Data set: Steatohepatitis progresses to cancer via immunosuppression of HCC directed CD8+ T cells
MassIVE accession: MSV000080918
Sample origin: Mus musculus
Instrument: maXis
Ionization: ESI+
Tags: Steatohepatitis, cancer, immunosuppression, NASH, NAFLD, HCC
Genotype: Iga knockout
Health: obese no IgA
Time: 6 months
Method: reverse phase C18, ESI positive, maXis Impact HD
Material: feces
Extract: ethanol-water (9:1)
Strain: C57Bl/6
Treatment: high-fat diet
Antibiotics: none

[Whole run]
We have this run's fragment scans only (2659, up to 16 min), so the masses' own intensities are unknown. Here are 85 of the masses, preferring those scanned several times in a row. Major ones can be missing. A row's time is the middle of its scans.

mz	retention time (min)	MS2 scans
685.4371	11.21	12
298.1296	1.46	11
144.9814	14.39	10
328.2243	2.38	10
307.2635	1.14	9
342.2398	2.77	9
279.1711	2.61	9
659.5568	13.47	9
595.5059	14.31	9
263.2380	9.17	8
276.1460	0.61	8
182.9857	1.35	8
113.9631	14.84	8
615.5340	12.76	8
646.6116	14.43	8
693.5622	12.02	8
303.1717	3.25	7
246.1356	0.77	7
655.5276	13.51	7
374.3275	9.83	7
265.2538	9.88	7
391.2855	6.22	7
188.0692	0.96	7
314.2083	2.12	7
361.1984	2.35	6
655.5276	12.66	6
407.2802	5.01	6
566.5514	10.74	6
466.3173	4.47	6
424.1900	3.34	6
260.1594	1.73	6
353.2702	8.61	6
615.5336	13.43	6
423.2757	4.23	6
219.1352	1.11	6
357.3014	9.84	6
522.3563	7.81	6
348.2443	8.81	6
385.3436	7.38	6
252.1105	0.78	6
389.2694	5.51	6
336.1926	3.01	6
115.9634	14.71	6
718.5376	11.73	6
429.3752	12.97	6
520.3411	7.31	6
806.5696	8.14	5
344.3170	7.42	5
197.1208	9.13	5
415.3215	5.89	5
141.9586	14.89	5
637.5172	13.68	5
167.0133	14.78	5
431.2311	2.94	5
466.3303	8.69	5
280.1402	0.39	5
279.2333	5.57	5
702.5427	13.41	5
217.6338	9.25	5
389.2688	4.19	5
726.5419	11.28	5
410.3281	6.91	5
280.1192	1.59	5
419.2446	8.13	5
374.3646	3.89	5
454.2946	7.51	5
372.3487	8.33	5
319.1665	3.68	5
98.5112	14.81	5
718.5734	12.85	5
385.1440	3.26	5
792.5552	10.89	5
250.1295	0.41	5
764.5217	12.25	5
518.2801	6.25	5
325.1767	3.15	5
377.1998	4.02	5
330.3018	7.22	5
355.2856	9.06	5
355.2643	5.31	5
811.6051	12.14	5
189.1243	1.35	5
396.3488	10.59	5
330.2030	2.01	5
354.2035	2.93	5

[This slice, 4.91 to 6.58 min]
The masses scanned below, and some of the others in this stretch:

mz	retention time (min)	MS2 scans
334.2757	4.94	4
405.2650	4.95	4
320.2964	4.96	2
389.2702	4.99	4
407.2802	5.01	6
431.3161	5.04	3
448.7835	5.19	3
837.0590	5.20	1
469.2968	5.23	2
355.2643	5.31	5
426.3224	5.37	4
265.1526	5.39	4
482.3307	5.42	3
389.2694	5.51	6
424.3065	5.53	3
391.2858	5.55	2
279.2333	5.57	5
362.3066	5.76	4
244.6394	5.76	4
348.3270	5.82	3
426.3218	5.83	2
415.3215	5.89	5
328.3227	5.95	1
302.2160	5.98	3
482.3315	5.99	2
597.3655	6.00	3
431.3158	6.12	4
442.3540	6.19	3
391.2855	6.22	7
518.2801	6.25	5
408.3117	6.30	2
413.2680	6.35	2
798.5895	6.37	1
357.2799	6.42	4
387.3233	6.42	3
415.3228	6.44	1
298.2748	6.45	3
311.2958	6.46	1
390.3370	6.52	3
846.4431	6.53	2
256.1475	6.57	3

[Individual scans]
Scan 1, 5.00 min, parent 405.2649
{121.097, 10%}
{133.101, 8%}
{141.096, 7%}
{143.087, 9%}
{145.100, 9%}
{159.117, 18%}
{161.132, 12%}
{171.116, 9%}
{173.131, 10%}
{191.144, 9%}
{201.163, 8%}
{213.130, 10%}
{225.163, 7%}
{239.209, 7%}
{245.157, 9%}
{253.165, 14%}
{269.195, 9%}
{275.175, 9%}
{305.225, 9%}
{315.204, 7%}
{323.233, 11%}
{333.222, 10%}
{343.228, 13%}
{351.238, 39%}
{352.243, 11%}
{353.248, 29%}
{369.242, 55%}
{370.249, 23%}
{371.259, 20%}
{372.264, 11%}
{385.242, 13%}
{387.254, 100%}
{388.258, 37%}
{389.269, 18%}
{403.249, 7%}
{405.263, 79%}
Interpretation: Ion formula C24H37O5+; adduct and structure open. (p = 1.00).
Candidates for C24H36O5 [M+H]+, with the chance of each:
- 2beta,3beta-Dihydroxy-6-oxo-5alpha-chol-7-en-24-oic acid, CC(CCC(=O)O)C1CCC2C3=CC(=O)C4CC(O)C(O)CC4(C)C3CCC21C, p=0.15
- 3alpha-Hydroxy-1,7-dioxo-5beta-cholan-24-oic Acid, CC(CCC(=O)O)C1CCC2C3C(=O)CC4CC(O)CC(=O)C4(C)C3CCC12C, p=0.10
- CC(CCC(=O)O)C1CCC2C3C(=O)CC4=CC(O)CC(O)C4(C)C3CCC12C, p=0.03
- none of these, p=0.72

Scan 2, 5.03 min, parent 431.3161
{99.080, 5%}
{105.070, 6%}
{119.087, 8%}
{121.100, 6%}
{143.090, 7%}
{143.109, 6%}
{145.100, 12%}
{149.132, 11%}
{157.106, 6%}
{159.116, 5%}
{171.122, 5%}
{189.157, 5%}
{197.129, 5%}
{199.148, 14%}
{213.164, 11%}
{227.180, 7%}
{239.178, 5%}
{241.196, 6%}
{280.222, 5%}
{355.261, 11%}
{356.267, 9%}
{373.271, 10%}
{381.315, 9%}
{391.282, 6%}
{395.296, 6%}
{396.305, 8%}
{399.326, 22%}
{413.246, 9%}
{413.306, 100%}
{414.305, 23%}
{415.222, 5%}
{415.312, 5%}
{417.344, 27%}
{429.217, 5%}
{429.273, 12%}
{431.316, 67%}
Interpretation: Ion formula C27H43O4+; adduct and structure open. (p = 0.98)

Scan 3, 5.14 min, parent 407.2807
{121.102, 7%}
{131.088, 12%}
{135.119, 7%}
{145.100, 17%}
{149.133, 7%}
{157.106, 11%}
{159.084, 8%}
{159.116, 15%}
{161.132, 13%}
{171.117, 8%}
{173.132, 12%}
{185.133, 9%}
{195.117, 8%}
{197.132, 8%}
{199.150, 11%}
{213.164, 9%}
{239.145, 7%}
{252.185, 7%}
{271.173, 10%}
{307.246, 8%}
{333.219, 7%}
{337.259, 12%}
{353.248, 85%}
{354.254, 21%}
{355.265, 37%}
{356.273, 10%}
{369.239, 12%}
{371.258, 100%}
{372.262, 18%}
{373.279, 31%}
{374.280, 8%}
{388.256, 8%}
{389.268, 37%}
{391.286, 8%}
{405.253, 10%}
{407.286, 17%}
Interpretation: Peaks explained: 389.268 C24H37O4+, 371.258 C24H35O3+, 353.248 C24H33O2+, 161.132 C12H17+. Ion formula C24H39O5+; adduct and structure open. (p = 1.00) Class: Steroids and steroid derivatives.

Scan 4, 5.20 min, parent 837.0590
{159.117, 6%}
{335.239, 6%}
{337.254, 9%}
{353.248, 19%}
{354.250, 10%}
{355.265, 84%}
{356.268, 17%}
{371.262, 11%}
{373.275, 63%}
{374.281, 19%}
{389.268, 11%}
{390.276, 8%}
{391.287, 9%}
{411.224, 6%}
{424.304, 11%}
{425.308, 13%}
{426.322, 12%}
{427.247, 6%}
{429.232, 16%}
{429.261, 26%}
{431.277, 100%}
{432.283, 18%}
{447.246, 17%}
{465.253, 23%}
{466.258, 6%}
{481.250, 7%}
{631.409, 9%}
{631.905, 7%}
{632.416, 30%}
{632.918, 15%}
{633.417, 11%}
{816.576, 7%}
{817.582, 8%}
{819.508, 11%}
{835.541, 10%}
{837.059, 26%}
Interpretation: Low-mass fragments fit 159.117 C12H15+.

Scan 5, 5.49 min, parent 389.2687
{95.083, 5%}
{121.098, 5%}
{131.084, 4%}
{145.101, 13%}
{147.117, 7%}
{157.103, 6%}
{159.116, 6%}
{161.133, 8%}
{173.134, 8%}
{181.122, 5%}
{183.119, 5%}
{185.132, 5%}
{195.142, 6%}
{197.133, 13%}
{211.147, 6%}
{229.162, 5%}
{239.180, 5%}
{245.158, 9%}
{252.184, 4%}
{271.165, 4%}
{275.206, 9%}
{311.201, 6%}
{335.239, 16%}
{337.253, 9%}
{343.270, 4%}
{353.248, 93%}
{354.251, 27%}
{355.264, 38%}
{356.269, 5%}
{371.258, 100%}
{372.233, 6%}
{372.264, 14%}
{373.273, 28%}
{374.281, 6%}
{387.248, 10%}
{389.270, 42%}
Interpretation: Ion formula C24H37O4+; adduct and structure open. (p = 1.00) Class: Steroids and steroid derivatives.

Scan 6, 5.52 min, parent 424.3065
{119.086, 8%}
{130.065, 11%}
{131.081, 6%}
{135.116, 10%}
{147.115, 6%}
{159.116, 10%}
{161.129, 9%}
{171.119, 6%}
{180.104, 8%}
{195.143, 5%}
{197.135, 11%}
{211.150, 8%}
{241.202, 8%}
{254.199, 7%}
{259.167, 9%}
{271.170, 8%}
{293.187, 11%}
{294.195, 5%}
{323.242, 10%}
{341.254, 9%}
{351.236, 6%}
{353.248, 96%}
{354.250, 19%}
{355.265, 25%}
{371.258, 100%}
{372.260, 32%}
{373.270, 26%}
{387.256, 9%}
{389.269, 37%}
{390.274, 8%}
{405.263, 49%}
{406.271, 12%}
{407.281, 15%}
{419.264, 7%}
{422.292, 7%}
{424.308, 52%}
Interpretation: Ion formula C24H42NO5+; adduct and structure open. (p = 1.00). Class: Steroids and steroid derivatives.
Candidates for C24H38O5 [M+NH4]+, with the chance of each:
- 3-alpha-7-beta-12-keto, CC(CCC(=O)O)C1CCC2C3C(O)CC4CC(O)CCC4(C)C3CC(=O)C12C, p=0.26
- 7-Ketodeoxycholic acid, CC(CCC(=O)O)C1CCC2C3C(=O)CC4CC(O)CCC4(C)C3CC(O)C12C, p=0.13
- 3-Dehydrocholic acid, CC(CCC(=O)O)C1CCC2C3C(O)CC4CC(=O)CCC4(C)C3CC(O)C12C, p=0.04
- none of these, p=0.57

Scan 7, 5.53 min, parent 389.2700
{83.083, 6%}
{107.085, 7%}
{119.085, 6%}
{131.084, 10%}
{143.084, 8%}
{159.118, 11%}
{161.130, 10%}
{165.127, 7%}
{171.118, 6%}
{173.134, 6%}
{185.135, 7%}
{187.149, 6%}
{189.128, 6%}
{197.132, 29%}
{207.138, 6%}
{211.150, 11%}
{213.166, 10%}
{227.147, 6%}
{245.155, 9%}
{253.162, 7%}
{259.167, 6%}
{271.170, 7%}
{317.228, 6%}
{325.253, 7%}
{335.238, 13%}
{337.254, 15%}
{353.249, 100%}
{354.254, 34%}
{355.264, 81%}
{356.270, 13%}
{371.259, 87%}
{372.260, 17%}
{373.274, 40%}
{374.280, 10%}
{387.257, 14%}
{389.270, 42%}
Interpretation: Ion formula C24H37O4+; adduct and structure open. (p = 1.00) Class: Steroids and steroid derivatives.

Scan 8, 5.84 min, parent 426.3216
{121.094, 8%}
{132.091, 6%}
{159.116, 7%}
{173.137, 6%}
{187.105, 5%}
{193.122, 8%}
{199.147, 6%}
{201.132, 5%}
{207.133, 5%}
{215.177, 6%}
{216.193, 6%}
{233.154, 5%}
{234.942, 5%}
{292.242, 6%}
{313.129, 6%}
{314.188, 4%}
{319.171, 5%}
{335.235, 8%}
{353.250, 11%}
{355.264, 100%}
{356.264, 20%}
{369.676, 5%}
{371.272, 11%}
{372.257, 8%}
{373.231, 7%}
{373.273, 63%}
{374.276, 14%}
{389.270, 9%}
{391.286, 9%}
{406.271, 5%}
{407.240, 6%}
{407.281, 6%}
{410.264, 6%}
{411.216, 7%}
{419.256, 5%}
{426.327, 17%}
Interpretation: Ion formula C24H44NO5+; adduct and structure open. (p = 1.00). Class: Steroids and steroid derivatives.
Candidates for C24H40O5 [M+NH4]+, with the chance of each:
- cholic acid, CC(CCC(=O)O)C1CCC2C3C(O)CC4CC(O)CCC4(C)C3CC(O)C12C, p=0.26
- 1,3,12-Trihydroxycholan-24-oic acid, CC(CCC(=O)O)C1CCC2C3CCC4CC(O)CC(O)C4(C)C3CC(O)C12C, p=0.05
- 1beta,3alpha,7alpha-Trihydroxy-5beta-cholan-24-oic Acid, CC(CCC(=O)O)C1CCC2C3C(O)CC4CC(O)CC(O)C4(C)C3CCC12C, p=0.04
- avicholic acid, CC(CCC(=O)O)C1C(O)CC2C3C(O)CC4CC(O)CCC4(C)C3CCC21C, p=0.03
- none of these, p=0.62

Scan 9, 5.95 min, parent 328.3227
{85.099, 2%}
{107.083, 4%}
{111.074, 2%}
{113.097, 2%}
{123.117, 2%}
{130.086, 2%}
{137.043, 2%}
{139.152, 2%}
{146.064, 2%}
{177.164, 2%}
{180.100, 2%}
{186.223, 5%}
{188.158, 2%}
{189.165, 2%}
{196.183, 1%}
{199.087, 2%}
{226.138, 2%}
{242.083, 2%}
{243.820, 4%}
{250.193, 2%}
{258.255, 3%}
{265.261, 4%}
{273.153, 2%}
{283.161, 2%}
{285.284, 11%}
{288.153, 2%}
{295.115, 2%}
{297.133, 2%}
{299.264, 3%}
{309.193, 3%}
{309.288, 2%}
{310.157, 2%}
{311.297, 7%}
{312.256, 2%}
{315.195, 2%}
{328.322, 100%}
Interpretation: Best ion formula, uncertain: C20H42NO2+.

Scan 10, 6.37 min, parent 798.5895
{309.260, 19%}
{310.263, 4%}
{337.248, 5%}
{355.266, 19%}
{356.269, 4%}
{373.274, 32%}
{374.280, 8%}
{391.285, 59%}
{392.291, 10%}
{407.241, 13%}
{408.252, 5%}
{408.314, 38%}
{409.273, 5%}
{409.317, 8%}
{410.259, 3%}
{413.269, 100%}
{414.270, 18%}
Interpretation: Ion formula C48H80NO8+; adduct and structure open. This ion alone may not settle the call. (p = 0.94)

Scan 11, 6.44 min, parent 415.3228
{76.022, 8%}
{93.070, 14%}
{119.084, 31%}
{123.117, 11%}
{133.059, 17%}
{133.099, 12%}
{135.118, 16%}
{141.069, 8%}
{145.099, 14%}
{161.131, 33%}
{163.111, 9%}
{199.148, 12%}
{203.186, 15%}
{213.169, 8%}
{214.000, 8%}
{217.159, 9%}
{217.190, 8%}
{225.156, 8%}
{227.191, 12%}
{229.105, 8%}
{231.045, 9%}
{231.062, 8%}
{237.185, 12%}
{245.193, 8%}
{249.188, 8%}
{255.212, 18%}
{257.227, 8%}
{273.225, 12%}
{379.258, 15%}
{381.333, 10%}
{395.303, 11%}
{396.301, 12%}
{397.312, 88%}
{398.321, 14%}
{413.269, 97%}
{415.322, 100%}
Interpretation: Precursor loses H2O to 397.312. Peaks explained: 397.312 C27H41O2+, 255.212 C19H27+. Best ion formula, uncertain: C27H43O3+.

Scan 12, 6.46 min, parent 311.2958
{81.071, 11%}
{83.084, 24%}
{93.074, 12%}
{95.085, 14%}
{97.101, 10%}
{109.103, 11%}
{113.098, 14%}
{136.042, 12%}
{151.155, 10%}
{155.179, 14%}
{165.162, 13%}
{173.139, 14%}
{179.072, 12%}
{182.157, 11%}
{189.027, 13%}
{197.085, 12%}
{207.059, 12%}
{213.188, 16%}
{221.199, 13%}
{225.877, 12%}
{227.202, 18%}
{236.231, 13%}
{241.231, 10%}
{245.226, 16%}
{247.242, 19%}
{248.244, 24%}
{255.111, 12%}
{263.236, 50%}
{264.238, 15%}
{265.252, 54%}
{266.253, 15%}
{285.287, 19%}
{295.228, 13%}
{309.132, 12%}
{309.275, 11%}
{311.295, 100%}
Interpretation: Best ion formula, uncertain: C20H39O2+. Much of the strong signal is not assigned to this ion.

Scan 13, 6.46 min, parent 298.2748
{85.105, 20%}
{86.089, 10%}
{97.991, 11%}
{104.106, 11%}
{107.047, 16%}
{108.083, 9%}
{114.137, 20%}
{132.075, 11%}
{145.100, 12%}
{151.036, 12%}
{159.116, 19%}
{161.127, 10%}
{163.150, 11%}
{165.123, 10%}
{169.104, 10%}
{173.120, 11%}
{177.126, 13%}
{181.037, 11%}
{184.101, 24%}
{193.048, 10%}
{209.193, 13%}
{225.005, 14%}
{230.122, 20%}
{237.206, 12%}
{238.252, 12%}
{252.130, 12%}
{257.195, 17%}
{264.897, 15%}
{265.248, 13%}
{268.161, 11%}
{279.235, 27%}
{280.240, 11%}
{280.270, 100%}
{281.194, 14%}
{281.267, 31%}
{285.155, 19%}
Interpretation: Precursor loses C2H4O2 to 238.252. Fragments: 238.252 C16H32N+, 159.116 C12H15+, 104.106 C5H14NO+. Best ion formula, uncertain: C18H36NO2+. Much of the strong signal is not assigned to this ion.

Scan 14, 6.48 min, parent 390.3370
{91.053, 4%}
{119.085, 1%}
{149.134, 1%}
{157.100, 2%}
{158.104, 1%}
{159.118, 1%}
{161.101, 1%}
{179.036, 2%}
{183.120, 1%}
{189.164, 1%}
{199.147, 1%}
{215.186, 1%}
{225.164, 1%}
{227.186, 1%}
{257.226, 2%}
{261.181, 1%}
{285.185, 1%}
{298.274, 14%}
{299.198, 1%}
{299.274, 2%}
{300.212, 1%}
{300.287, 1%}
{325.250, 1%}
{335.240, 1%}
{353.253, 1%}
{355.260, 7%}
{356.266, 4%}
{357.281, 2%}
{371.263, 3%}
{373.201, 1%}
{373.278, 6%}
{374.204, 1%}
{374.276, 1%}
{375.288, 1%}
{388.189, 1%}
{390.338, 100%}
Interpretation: Best ion formula, uncertain: C25H44NO2+.

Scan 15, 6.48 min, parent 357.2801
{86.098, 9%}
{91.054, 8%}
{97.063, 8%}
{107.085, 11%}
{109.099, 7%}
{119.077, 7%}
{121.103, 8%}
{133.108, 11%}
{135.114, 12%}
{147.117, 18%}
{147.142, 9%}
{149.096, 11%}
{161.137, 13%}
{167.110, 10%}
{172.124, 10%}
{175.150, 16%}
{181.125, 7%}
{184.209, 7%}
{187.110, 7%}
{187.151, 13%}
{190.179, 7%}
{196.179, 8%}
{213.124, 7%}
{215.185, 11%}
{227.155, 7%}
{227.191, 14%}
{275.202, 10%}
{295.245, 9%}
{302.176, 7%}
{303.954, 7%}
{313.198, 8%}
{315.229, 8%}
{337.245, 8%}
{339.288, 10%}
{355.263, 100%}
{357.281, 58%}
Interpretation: Low-mass fragments fit 147.117 C11H15+, 107.085 C8H11+, 91.054 C7H7+. Formula candidates: C24H37O2+ 0.41.

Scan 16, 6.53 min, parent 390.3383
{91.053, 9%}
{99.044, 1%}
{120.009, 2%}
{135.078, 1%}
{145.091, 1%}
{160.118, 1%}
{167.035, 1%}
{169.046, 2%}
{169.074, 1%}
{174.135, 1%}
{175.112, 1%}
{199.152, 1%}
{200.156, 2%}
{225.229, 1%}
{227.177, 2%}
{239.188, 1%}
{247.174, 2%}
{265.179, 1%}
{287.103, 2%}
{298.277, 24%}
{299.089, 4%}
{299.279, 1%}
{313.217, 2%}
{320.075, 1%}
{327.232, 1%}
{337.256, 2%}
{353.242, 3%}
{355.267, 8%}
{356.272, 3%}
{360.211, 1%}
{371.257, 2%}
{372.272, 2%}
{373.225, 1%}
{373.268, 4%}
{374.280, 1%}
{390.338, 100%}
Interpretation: Best ion formula, uncertain: C25H44NO2+.

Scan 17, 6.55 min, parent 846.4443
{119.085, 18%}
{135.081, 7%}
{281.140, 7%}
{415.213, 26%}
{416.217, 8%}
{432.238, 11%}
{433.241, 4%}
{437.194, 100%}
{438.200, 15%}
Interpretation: [2M+NH4]+ of C24H30O6; a weak lead is Austinoneol, C=C1C2(C)CC3=C(C)C4(C=CC(=O)OC4(C)C)CCC3(C)C1(C(=O)OC)C(=O)C2O or something close to it. This ion alone may not settle the call. (p = 0.51)

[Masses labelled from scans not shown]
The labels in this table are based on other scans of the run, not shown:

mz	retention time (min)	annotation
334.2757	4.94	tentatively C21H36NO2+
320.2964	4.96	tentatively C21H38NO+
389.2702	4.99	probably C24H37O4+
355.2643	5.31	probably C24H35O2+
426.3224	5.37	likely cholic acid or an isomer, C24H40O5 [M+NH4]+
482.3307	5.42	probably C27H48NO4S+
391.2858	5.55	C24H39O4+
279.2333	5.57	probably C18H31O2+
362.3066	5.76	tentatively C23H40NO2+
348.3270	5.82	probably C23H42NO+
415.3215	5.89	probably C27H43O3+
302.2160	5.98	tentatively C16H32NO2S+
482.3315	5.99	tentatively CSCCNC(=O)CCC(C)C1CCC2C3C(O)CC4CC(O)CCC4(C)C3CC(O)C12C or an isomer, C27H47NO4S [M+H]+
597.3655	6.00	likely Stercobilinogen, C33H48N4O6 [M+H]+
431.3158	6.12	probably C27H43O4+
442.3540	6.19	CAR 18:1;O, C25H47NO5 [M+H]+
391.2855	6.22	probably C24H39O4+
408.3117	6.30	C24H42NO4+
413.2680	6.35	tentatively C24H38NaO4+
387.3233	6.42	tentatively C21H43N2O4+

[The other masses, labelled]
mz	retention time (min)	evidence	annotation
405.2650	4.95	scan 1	C24H37O5+
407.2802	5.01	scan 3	C24H39O5+
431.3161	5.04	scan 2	C27H43O4+
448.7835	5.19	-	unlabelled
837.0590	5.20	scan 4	unlabelled
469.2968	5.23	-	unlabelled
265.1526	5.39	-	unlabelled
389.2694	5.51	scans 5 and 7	C24H37O4+
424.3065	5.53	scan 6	C24H42NO5+
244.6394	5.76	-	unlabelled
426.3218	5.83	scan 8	C24H44NO5+
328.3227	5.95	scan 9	tentatively C20H42NO2+
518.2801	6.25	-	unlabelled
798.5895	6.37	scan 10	probably C48H80NO8+
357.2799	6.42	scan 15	unlabelled
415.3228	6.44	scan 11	tentatively C27H43O3+
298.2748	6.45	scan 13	tentatively C18H36NO2+ (the spectrum may be mixed)
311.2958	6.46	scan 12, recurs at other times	tentatively C20H39O2+ (the spectrum may be mixed) (perhaps background, or a peak's tail)
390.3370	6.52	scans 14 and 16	tentatively C25H44NO2+
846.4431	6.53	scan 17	tentatively Austinoneol or an isomer, C24H30O6 [2M+NH4]+
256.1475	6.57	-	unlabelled